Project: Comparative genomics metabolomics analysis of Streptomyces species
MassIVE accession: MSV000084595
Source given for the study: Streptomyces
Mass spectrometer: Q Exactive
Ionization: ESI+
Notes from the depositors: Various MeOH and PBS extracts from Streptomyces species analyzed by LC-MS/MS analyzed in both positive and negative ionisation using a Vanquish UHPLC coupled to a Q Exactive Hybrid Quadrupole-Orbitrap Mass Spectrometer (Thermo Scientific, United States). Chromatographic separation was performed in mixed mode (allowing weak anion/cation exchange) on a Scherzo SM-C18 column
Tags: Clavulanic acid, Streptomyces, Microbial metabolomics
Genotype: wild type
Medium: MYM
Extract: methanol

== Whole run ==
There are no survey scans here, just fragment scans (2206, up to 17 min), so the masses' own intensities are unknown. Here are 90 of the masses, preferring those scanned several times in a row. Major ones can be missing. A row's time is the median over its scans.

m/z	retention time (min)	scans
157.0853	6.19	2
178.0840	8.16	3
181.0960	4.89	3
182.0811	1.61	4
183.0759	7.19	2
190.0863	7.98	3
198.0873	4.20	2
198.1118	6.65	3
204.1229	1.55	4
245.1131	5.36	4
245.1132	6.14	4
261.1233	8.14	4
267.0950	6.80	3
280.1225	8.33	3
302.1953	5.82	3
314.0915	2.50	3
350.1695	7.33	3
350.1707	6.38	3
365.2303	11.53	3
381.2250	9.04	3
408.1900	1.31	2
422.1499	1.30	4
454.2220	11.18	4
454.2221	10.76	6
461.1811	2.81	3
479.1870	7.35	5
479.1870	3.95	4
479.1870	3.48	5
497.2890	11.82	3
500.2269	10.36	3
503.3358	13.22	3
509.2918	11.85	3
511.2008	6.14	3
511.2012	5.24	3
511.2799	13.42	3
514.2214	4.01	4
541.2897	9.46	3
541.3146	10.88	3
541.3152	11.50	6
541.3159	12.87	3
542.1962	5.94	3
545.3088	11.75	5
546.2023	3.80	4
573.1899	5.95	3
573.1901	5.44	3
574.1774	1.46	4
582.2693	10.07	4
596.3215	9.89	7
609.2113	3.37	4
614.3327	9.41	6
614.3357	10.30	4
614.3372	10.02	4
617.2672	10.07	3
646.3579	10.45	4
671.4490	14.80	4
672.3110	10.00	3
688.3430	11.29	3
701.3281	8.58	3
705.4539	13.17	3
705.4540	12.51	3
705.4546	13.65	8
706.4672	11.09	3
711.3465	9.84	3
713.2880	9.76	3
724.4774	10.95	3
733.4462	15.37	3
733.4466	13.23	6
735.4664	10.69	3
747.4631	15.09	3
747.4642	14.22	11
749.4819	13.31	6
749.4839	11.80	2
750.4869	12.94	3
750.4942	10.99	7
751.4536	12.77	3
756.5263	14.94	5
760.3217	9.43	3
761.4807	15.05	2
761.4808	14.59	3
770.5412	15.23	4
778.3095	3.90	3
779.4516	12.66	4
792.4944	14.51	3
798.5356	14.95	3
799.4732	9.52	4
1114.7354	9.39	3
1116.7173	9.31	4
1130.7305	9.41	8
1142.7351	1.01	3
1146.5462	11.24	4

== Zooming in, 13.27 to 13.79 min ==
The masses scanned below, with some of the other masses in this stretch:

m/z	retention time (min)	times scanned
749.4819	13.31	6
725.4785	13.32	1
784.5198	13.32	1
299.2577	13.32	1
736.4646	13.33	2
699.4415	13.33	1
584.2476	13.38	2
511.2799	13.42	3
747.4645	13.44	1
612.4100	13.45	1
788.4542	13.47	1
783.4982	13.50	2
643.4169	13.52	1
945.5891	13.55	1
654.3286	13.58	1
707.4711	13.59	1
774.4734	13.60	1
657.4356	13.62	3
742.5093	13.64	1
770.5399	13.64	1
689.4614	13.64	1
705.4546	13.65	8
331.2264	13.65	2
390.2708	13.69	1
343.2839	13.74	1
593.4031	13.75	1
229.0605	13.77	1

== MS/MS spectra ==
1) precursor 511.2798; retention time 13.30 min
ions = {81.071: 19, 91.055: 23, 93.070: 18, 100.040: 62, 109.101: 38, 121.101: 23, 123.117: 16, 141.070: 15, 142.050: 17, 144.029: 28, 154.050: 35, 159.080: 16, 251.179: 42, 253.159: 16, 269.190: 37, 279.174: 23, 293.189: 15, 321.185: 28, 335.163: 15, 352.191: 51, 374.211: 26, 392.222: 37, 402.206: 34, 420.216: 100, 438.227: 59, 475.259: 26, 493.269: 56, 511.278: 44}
Ion C29H39N2O6+, likely [M+H]+ of C29H38N2O6; structure open.
Assigned peaks: 511.278 C29H39N2O6+ precursor; 493.269 C29H37N2O5+; 475.259 C29H35N2O4+; 438.227 C26H32NO5+; 420.216 C26H30NO4+; 402.206 C26H28NO3+; 392.222 C25H30NO3+; 374.211 C25H28NO2+; 352.191 C22H26NO3+; 321.185 C22H25O2+; 293.189 C21H25O+; 279.174 C20H23O+; 269.190 C19H25O+; 253.159 C18H21O+; 251.179 C19H23+; 159.080 C11H11O+; 154.050 C7H8NO3+; 144.029 C5H6NO4+; 142.050 C6H8NO3+; 141.070 C11H9+; 123.117 C9H15+; 121.101 C9H13+; 109.101 C8H13+; 100.040 C4H6NO2+; 93.070 C7H9+; 91.055 C7H7+; 81.071 C6H9+
Ranked candidates for C29H38N2O6 [M+H]+: Maltophilin, CCC1CC2CC3C4CC=CC(=O)NCCC(O)C5NC(=O)C(=C(O)C=CC4CC(=O)C3C2C1C)C5=O: 10%; other: 90%

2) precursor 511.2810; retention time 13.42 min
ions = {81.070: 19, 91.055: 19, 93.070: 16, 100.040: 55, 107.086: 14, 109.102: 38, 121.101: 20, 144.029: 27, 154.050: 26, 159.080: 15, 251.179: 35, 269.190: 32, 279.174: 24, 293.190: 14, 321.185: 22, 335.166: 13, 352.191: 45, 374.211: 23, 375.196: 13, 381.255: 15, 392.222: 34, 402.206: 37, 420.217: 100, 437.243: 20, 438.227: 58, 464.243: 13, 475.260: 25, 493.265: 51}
Ion C29H39N2O6+, likely [M+H]+ of C29H38N2O6; structure open.
Assigned peaks: 475.260 C29H35N2O4+; 464.243 C28H34NO5+; 438.227 C26H32NO5+; 437.243 C26H33N2O4+; 420.217 C26H30NO4+; 402.206 C26H28NO3+; 392.222 C25H30NO3+; 381.255 C24H33N2O2+; 375.196 C25H27O3+; 374.211 C25H28NO2+; 352.191 C22H26NO3+; 335.166 C22H23O3+; 321.185 C22H25O2+; 293.190 C21H25O+; 279.174 C20H23O+; 269.190 C19H25O+; 251.179 C19H23+; 159.080 C11H11O+; 154.050 C7H8NO3+; 144.029 C5H6NO4+; 121.101 C9H13+; 109.102 C8H13+; 107.086 C8H11+; 100.040 C4H6NO2+; 93.070 C7H9+; 91.055 C7H7+; 81.070 C6H9+
Ranked candidates for C29H38N2O6 [M+H]+: Maltophilin, CCC1CC2CC3C4CC=CC(=O)NCCC(O)C5NC(=O)C(=C(O)C=CC4CC(=O)C3C2C1C)C5=O: 10%; other: 90%

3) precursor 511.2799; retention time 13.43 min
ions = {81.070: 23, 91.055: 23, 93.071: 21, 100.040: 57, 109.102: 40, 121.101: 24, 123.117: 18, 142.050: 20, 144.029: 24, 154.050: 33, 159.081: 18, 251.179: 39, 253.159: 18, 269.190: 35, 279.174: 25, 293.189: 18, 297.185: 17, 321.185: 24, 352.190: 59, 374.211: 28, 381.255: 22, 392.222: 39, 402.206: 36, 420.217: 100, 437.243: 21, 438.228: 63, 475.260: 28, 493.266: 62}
Ion C29H39N2O6+, likely [M+H]+ of C29H38N2O6; structure open.
Assigned peaks: 475.260 C29H35N2O4+; 438.228 C26H32NO5+; 437.243 C26H33N2O4+; 420.217 C26H30NO4+; 402.206 C26H28NO3+; 392.222 C25H30NO3+; 381.255 C24H33N2O2+; 374.211 C25H28NO2+; 352.190 C22H26NO3+; 321.185 C22H25O2+; 297.185 C20H25O2+; 293.189 C21H25O+; 279.174 C20H23O+; 269.190 C19H25O+; 253.159 C18H21O+; 251.179 C19H23+; 159.081 C11H11O+; 154.050 C7H8NO3+; 144.029 C5H6NO4+; 142.050 C6H8NO3+; 123.117 C9H15+; 121.101 C9H13+; 109.102 C8H13+; 100.040 C4H6NO2+; 93.071 C7H9+; 91.055 C7H7+; 81.070 C6H9+
Ranked candidates for C29H38N2O6 [M+H]+: Maltophilin, CCC1CC2CC3C4CC=CC(=O)NCCC(O)C5NC(=O)C(=C(O)C=CC4CC(=O)C3C2C1C)C5=O: 10%; other: 90%

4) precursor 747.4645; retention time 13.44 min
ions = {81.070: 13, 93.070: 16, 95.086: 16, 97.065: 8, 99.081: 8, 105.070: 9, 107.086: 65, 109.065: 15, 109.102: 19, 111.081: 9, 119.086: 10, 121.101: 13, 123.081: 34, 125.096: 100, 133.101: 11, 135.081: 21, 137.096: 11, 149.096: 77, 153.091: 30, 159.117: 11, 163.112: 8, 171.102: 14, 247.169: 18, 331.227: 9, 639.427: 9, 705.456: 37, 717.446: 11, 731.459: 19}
Precursor loses C2H2O to 705.456. By mass alone: 171.102 C9H15O3+, 163.112 C11H15O+, 159.117 C12H15+, 149.096 C10H13O+, 137.096 C9H13O+, 135.081 C9H11O+, 133.101 C10H13+, 125.096 C8H13O+, 123.081 C8H11O+, 121.101 C9H13+, 119.086 C9H11+, 111.081 C7H11O+, 109.102 C8H13+, 109.065 C7H9O+, 107.086 C8H11+, 105.070 C8H9+, 99.081 C6H11O+, 97.065 C6H9O+, 95.086 C7H11+, 93.070 C7H9+, 81.070 C6H9+. Candidate ion formulas, none certain: C40H68NaO11+ 0.13; C37H67N2O13+ 0.08. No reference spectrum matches.

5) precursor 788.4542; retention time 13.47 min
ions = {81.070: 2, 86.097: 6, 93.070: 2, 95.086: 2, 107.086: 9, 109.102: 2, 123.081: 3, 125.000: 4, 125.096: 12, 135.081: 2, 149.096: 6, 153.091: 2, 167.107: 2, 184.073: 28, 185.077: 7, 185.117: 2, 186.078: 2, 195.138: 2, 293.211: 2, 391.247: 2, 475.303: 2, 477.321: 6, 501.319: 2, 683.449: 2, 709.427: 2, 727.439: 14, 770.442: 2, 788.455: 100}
By mass alone: 167.107 C10H15O2+, 153.091 C9H13O2+, 149.096 C10H13O+, 135.081 C9H11O+, 125.096 C8H13O+, 123.081 C8H11O+, 109.102 C8H13+, 107.086 C8H11+, 95.086 C7H11+, 93.070 C7H9+, 86.097 C5H12N+, 81.070 C6H9+. No confident formula. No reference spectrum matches.

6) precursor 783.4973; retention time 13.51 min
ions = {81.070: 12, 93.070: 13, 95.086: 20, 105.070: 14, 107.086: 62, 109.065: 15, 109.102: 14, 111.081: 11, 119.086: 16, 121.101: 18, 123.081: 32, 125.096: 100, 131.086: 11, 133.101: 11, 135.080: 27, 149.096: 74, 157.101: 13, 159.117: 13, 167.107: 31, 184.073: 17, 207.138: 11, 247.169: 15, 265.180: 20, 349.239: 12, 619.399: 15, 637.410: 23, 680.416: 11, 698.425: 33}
By mass alone: 159.117 C12H15+, 157.101 C12H13+, 149.096 C10H13O+, 135.080 C9H11O+, 133.101 C10H13+, 131.086 C10H11+, 125.096 C8H13O+, 123.081 C8H11O+, 121.101 C9H13+, 119.086 C9H11+, 111.081 C7H11O+, 109.102 C8H13+, 109.065 C7H9O+, 107.086 C8H11+, 105.070 C8H9+, 95.086 C7H11+, 93.070 C7H9+, 81.070 C6H9+. No confident formula. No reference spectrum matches.

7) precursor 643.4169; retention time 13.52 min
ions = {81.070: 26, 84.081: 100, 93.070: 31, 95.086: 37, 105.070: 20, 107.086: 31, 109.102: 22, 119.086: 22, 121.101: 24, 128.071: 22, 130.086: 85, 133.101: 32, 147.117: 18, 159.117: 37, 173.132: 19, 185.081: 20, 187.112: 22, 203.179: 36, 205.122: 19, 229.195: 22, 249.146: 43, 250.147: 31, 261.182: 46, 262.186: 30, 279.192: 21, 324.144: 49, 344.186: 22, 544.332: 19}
By mass alone: 173.132 C13H17+, 159.117 C12H15+, 147.117 C11H15+, 133.101 C10H13+, 130.086 C6H12NO2+, 128.071 C6H10NO2+, 121.101 C9H13+, 119.086 C9H11+, 109.102 C8H13+, 107.086 C8H11+, 105.070 C8H9+, 95.086 C7H11+, 93.070 C7H9+, 84.081 C5H10N+, 81.070 C6H9+. Commonly read as 84.081 (lysine or pipecolate immonium), though other structures fit. No confident formula. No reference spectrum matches.

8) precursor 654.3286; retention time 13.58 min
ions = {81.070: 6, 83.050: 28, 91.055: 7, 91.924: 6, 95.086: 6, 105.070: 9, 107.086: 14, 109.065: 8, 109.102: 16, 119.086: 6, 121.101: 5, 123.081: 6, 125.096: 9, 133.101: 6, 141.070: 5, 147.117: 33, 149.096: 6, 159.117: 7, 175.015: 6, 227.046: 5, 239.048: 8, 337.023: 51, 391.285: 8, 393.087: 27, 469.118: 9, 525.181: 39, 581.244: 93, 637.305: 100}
[M+NH4]+ of C33H50O8P2; best candidate, uncertain: CC(C)(C)c1ccc(OP2(=O)OCC3(CO2)COP(=O)(Oc2ccc(C(C)(C)C)cc2C(C)(C)C)OC3)c(C(C)(C)C)c1.
Assigned peaks: 637.305 C33H51O8P2+; 581.244 C29H43O8P2+; 525.181 C25H35O8P2+; 469.118 C21H27O8P2+; 393.087 C15H23O8P2+; 391.285 C24H39O4+; 337.023 C11H15O8P2+; 239.048 C11H12O4P+; 227.046 C10H12O4P+; 175.015 C6H8O4P+; 159.117 C12H15+; 149.096 C10H13O+; 147.117 C11H15+; 141.070 C11H9+; 133.101 C10H13+; 125.096 C8H13O+; 123.081 C8H11O+; 121.101 C9H13+; 119.086 C9H11+; 109.102 C8H13+; 109.065 C7H9O+; 107.086 C8H11+; 105.070 C8H9+; 95.086 C7H11+; 91.055 C7H7+; 83.050 C5H7O+; 81.070 C6H9+
Ranked candidates for C33H50O8P2 [M+NH4]+: CC(C)(C)c1ccc(OP2(=O)OCC3(CO2)COP(=O)(Oc2ccc(C(C)(C)C)cc2C(C)(C)C)OC3)c(C(C)(C)C)c1: 62%; other: 38%

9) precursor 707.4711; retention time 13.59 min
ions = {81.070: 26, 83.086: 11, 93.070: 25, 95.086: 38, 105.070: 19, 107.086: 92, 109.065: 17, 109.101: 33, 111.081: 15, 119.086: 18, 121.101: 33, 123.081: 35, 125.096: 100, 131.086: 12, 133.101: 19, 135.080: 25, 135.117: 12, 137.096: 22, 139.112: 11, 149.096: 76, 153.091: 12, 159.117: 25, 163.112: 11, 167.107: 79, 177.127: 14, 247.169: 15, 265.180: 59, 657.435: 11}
Ion formula C40H67O10+; adduct and structure open.
Assigned peaks: 657.435 C39H61O8+; 265.180 C16H25O3+; 247.169 C16H23O2+; 177.127 C12H17O+; 167.107 C10H15O2+; 163.112 C11H15O+; 159.117 C12H15+; 153.091 C9H13O2+; 149.096 C10H13O+; 139.112 C9H15O+; 137.096 C9H13O+; 135.117 C10H15+; 135.080 C9H11O+; 133.101 C10H13+; 131.086 C10H11+; 125.096 C8H13O+; 123.081 C8H11O+; 121.101 C9H13+; 119.086 C9H11+; 111.081 C7H11O+; 109.101 C8H13+; 109.065 C7H9O+; 107.086 C8H11+; 105.070 C8H9+; 95.086 C7H11+; 93.070 C7H9+; 83.086 C6H11+; 81.070 C6H9+

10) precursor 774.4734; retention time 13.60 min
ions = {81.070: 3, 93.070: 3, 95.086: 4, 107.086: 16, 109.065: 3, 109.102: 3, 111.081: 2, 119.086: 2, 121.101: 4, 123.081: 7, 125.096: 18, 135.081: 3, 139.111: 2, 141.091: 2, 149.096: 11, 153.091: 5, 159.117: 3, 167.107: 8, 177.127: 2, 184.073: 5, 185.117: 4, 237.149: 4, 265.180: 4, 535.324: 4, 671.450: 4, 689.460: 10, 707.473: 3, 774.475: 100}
By mass alone: 159.117 C12H15+, 149.096 C10H13O+, 141.091 C8H13O2+, 135.081 C9H11O+, 125.096 C8H13O+, 123.081 C8H11O+, 121.101 C9H13+, 119.086 C9H11+, 111.081 C7H11O+, 109.102 C8H13+, 109.065 C7H9O+, 107.086 C8H11+, 95.086 C7H11+, 93.070 C7H9+, 81.070 C6H9+. No confident formula. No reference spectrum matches.

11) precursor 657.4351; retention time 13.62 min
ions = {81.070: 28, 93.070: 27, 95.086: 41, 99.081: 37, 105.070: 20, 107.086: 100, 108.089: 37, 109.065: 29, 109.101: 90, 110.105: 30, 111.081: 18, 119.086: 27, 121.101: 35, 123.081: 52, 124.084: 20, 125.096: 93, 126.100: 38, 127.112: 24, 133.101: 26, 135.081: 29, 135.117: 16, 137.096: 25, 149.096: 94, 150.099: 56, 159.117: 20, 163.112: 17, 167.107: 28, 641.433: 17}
Tentatively C=CC=CCCC1OC2CCC3(C)OC4C(O)CC5(C)OC(CCC=C(C)C(C)=CC=O)C(C)CC5OC4CC3OC2CCC1(C)O or a related isomer (C39H60O8, [M+H]+).
Assigned peaks: 167.107 C10H15O2+; 163.112 C11H15O+; 159.117 C12H15+; 149.096 C10H13O+; 137.096 C9H13O+; 135.117 C10H15+; 135.081 C9H11O+; 133.101 C10H13+; 127.112 C8H15O+; 125.096 C8H13O+; 123.081 C8H11O+; 121.101 C9H13+; 119.086 C9H11+; 111.081 C7H11O+; 109.101 C8H13+; 109.065 C7H9O+; 107.086 C8H11+; 105.070 C8H9+; 99.081 C6H11O+; 95.086 C7H11+; 93.070 C7H9+; 81.070 C6H9+
Ranked candidates for C39H60O8 [M+H]+: C=CC=CCCC1OC2CCC3(C)OC4C(O)CC5(C)OC(CCC=C(C)C(C)=CC=O)C(C)CC5OC4CC3OC2CCC1(C)O: 17%; C=CC=CCCC1CC(C)(O)CC2OC3CC4OC5CC(C)C(CCC=C(C)C(C)=CC=O)OC5(C)CC(O)C4OC3(C)CCC2O1: 10%; other: 73%

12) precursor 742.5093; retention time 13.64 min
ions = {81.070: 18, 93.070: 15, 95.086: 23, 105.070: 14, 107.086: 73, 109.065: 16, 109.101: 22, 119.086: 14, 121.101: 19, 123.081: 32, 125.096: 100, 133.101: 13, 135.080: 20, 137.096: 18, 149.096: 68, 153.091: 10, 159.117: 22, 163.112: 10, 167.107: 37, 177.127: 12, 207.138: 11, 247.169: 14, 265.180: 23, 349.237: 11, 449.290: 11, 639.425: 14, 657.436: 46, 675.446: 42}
[M+NH4]+ of C40H68O11; best candidate, uncertain: Nigericin, COC1CC(CC2CCC(C)C(C(C)C(=O)O)O2)OC2(OC(C)(C3CCC(C)(C4OC(C5OC(O)(CO)C(C)CC5C)CC4C)O3)CC2C)C1C.
Assigned peaks: 675.446 C39H63O9+; 657.436 C39H61O8+; 639.425 C39H59O7+; 449.290 C26H41O6+; 349.237 C21H33O4+; 265.180 C16H25O3+; 247.169 C16H23O2+; 207.138 C13H19O2+; 177.127 C12H17O+; 167.107 C10H15O2+; 163.112 C11H15O+; 159.117 C12H15+; 153.091 C9H13O2+; 149.096 C10H13O+; 137.096 C9H13O+; 135.080 C9H11O+; 133.101 C10H13+; 125.096 C8H13O+; 123.081 C8H11O+; 121.101 C9H13+; 119.086 C9H11+; 109.101 C8H13+; 109.065 C7H9O+; 107.086 C8H11+; 105.070 C8H9+; 95.086 C7H11+; 93.070 C7H9+; 81.070 C6H9+
Ranked candidates for C40H68O11 [M+NH4]+: Nigericin, COC1CC(CC2CCC(C)C(C(C)C(=O)O)O2)OC2(OC(C)(C3CCC(C)(C4OC(C5OC(O)(CO)C(C)CC5C)CC4C)O3)CC2C)C1C: 52%; Abierixin, COC1CC(CC(O)CCC(C)C=C(C)C(=O)O)OC2(OC(C)(C3CCC(C)(C4OC(C5OC(O)(CO)C(C)CC5C)CC4C)O3)CC2C)C1C: 12%; CC1CC(C)C(O)(CO)OC1C1CC(C)C(C2(C)CCC(C3(C)CC(C)C4(OC(CC5CCC(C)C(C(C)C(=O)O)O5)CC(CO)C4C)O3)O2)O1: 4%; other: 32%

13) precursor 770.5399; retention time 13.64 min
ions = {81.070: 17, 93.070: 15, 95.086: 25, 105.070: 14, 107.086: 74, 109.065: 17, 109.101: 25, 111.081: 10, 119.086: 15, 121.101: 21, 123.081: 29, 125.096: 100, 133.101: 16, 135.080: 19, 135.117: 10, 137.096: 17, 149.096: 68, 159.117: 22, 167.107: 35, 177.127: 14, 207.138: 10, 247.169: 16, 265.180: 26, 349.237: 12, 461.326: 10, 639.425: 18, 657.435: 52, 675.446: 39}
Ion C42H76NO11+, likely [M+NH4]+ of C42H72O11; structure open.
Assigned peaks: 675.446 C39H63O9+; 657.435 C39H61O8+; 639.425 C39H59O7+; 461.326 C28H45O5+; 349.237 C21H33O4+; 265.180 C16H25O3+; 247.169 C16H23O2+; 207.138 C13H19O2+; 177.127 C12H17O+; 167.107 C10H15O2+; 159.117 C12H15+; 149.096 C10H13O+; 137.096 C9H13O+; 135.117 C10H15+; 135.080 C9H11O+; 133.101 C10H13+; 125.096 C8H13O+; 123.081 C8H11O+; 121.101 C9H13+; 119.086 C9H11+; 111.081 C7H11O+; 109.101 C8H13+; 109.065 C7H9O+; 107.086 C8H11+; 105.070 C8H9+; 95.086 C7H11+; 93.070 C7H9+; 81.070 C6H9+

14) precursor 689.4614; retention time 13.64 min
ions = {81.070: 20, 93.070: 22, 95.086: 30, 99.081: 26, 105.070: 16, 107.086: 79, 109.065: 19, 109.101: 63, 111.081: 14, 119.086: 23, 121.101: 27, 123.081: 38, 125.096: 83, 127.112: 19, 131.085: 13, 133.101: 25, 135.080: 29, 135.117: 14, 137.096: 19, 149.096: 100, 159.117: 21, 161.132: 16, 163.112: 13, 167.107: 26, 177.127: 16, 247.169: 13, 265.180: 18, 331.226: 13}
Appears at about the same time as scan 12, and together they fit one molecule, C40H68O11, as [M+NH4]+ there and [M+H-2H2O]+ here. So this ion is probably C40H65O9+.
Assigned peaks: 331.226 C21H31O3+; 265.180 C16H25O3+; 247.169 C16H23O2+; 177.127 C12H17O+; 167.107 C10H15O2+; 163.112 C11H15O+; 161.132 C12H17+; 159.117 C12H15+; 149.096 C10H13O+; 137.096 C9H13O+; 135.117 C10H15+; 135.080 C9H11O+; 133.101 C10H13+; 131.085 C10H11+; 127.112 C8H15O+; 125.096 C8H13O+; 123.081 C8H11O+; 121.101 C9H13+; 119.086 C9H11+; 111.081 C7H11O+; 109.101 C8H13+; 109.065 C7H9O+; 107.086 C8H11+; 105.070 C8H9+; 99.081 C6H11O+; 95.086 C7H11+; 93.070 C7H9+; 81.070 C6H9+
Ranked candidates: Nigericin, COC1CC(CC2CCC(C)C(C(C)C(=O)O)O2)OC2(OC(C)(C3CCC(C)(C4OC(C5OC(O)(CO)C(C)CC5C)CC4C)O3)CC2C)C1C as [M+H-2H2O]+: 29%; COC1CC(CC2CCC(C)C(C(C)C(=O)O)O2)OC2(OC(C)(C3CCC(C)(C4OC(C5OC(C=O)C(C)CC5C)CC4C)O3)CC2C)C1C as [M+H-H2O]+: 5%; other: 66%

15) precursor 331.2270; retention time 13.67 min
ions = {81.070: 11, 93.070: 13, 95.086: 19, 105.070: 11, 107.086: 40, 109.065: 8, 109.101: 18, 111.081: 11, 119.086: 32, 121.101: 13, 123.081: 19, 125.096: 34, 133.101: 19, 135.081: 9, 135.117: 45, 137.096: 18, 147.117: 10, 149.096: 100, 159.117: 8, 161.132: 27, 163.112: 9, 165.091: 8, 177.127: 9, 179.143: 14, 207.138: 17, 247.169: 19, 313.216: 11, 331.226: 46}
Tentative composition C21H31O3+.
Assigned peaks: 331.226 C21H31O3+ precursor; 313.216 C21H29O2+; 247.169 C16H23O2+; 207.138 C13H19O2+; 179.143 C12H19O+; 177.127 C12H17O+; 165.091 C10H13O2+; 163.112 C11H15O+; 161.132 C12H17+; 159.117 C12H15+; 149.096 C10H13O+; 147.117 C11H15+; 137.096 C9H13O+; 135.117 C10H15+; 135.081 C9H11O+; 133.101 C10H13+; 125.096 C8H13O+; 123.081 C8H11O+; 121.101 C9H13+; 119.086 C9H11+; 111.081 C7H11O+; 109.101 C8H13+; 109.065 C7H9O+; 107.086 C8H11+; 105.070 C8H9+; 95.086 C7H11+; 93.070 C7H9+; 81.070 C6H9+

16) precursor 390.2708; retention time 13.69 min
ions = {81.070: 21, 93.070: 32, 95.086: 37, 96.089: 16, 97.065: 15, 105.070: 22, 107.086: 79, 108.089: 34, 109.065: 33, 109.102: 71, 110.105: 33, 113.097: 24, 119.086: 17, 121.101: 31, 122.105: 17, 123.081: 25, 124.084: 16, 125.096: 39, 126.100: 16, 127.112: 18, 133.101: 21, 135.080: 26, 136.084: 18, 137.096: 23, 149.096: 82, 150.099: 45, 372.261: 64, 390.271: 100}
Precursor loses H2O to 372.261. By mass alone: 149.096 C10H13O+, 137.096 C9H13O+, 135.080 C9H11O+, 133.101 C10H13+, 127.112 C8H15O+, 125.096 C8H13O+, 123.081 C8H11O+, 121.101 C9H13+, 119.086 C9H11+, 113.097 C7H13O+, 109.102 C8H13+, 109.065 C7H9O+, 107.086 C8H11+, 105.070 C8H9+, 97.065 C6H9O+, 93.070 C7H9+, 81.070 C6H9+. No confident formula. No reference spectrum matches.

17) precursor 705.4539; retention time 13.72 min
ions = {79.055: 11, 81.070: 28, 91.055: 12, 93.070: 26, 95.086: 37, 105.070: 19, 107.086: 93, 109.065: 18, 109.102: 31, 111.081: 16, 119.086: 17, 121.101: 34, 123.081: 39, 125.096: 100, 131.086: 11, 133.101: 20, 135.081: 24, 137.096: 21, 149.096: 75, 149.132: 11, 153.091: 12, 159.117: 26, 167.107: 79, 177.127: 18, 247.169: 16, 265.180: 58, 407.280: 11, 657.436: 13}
Tentative composition C40H65O10+.
Assigned peaks: 657.436 C39H61O8+; 407.280 C24H39O5+; 265.180 C16H25O3+; 247.169 C16H23O2+; 177.127 C12H17O+; 167.107 C10H15O2+; 159.117 C12H15+; 153.091 C9H13O2+; 149.132 C11H17+; 149.096 C10H13O+; 137.096 C9H13O+; 135.081 C9H11O+; 133.101 C10H13+; 131.086 C10H11+; 125.096 C8H13O+; 123.081 C8H11O+; 121.101 C9H13+; 119.086 C9H11+; 111.081 C7H11O+; 109.102 C8H13+; 109.065 C7H9O+; 107.086 C8H11+; 105.070 C8H9+; 95.086 C7H11+; 93.070 C7H9+; 91.055 C7H7+; 81.070 C6H9+; 79.055 C6H7+

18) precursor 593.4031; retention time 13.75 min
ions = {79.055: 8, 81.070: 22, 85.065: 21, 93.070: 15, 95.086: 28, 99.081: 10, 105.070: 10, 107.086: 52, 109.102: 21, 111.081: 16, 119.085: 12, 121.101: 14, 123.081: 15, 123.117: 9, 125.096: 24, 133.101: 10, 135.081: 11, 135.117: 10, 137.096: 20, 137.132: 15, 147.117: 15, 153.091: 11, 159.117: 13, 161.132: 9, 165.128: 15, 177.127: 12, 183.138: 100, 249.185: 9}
Candidate ion formulas, none certain: C34H57O8+ 0.80. If right, neutral C34H56O8, [M+H]+. Assuming C34H57O8+: fragment formulas: 249.185 C16H25O2+, 183.138 C11H19O2+, 177.127 C12H17O+, 165.128 C11H17O+, 161.132 C12H17+, 159.117 C12H15+, 153.091 C9H13O2+, 147.117 C11H15+, 137.132 C10H17+, 137.096 C9H13O+, 135.117 C10H15+, 135.081 C9H11O+, 133.101 C10H13+, 125.096 C8H13O+, 123.117 C9H15+, 123.081 C8H11O+, 121.101 C9H13+, 119.085 C9H11+, 111.081 C7H11O+, 109.102 C8H13+, 107.086 C8H11+, 105.070 C8H9+, 99.081 C6H11O+, 95.086 C7H11+, 93.070 C7H9+, 85.065 C5H9O+, 81.070 C6H9+, 79.055 C6H7+. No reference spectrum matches.

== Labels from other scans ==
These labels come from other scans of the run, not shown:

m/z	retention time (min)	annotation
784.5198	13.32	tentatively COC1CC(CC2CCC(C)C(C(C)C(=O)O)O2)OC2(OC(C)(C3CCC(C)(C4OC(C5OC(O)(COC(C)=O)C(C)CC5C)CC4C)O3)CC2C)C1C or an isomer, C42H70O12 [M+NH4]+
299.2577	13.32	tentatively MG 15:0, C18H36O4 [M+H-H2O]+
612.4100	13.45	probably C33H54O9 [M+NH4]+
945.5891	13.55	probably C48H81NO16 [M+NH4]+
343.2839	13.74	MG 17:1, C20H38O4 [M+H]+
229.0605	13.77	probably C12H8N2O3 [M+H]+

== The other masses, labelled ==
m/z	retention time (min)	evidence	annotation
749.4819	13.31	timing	probably [M+H-H2O]+ of the molecule that gives 784.5198 (C42H70O12)
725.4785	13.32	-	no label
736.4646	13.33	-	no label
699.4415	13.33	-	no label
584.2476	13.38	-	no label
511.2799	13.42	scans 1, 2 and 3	probably C29H38N2O6 [M+H]+
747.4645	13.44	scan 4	no label
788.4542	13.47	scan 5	no label
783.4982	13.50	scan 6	no label
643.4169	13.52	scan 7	no label
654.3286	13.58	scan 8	tentatively CC(C)(C)c1ccc(OP2(=O)OCC3(CO2)COP(=O)(Oc2ccc(C(C)(C)C)cc2C(C)(C)C)OC3)c(C(C)(C)C)c1, C33H50O8P2 [M+NH4]+, usually a lab contaminant
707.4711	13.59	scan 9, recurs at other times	C40H67O10+ (perhaps background, or a peak's tail)
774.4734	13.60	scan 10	no label
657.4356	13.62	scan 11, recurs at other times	tentatively C=CC=CCCC1OC2CCC3(C)OC4C(O)CC5(C)OC(CCC=C(C)C(C)=CC=O)C(C)CC5OC4CC3OC2CCC1(C)O or an isomer, C39H60O8 [M+H]+ (perhaps background, or a peak's tail)
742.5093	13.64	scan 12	tentatively Nigericin, C40H68O11 [M+NH4]+
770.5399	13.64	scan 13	probably C42H72O11 [M+NH4]+
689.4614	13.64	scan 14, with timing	probably [M+H-2H2O]+ of the molecule that gives 742.5093 (tentatively Nigericin)
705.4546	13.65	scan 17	tentatively C40H65O10+
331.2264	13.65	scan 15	tentatively C21H31O3+
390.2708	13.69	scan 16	no label
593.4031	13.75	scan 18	no label

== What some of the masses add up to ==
- At 13.32 min, 2 masses probably come from one molecule, tentatively COC1CC(CC2CCC(C)C(C(C)C(=O)O)O2)OC2(OC(C)(C3CCC(C)(C4OC(C5OC(O)(COC(C)=O)C(C)CC5C)CC4C)O3)CC2C)C1C or an isomer (C42H70O12): 784.5198 [M+NH4]+ and 749.4819 [M+H-H2O]+.
- At 13.64 min, 2 masses probably come from one molecule, tentatively Nigericin (C40H68O11): 742.5093 [M+NH4]+ and 689.4614 [M+H-2H2O]+.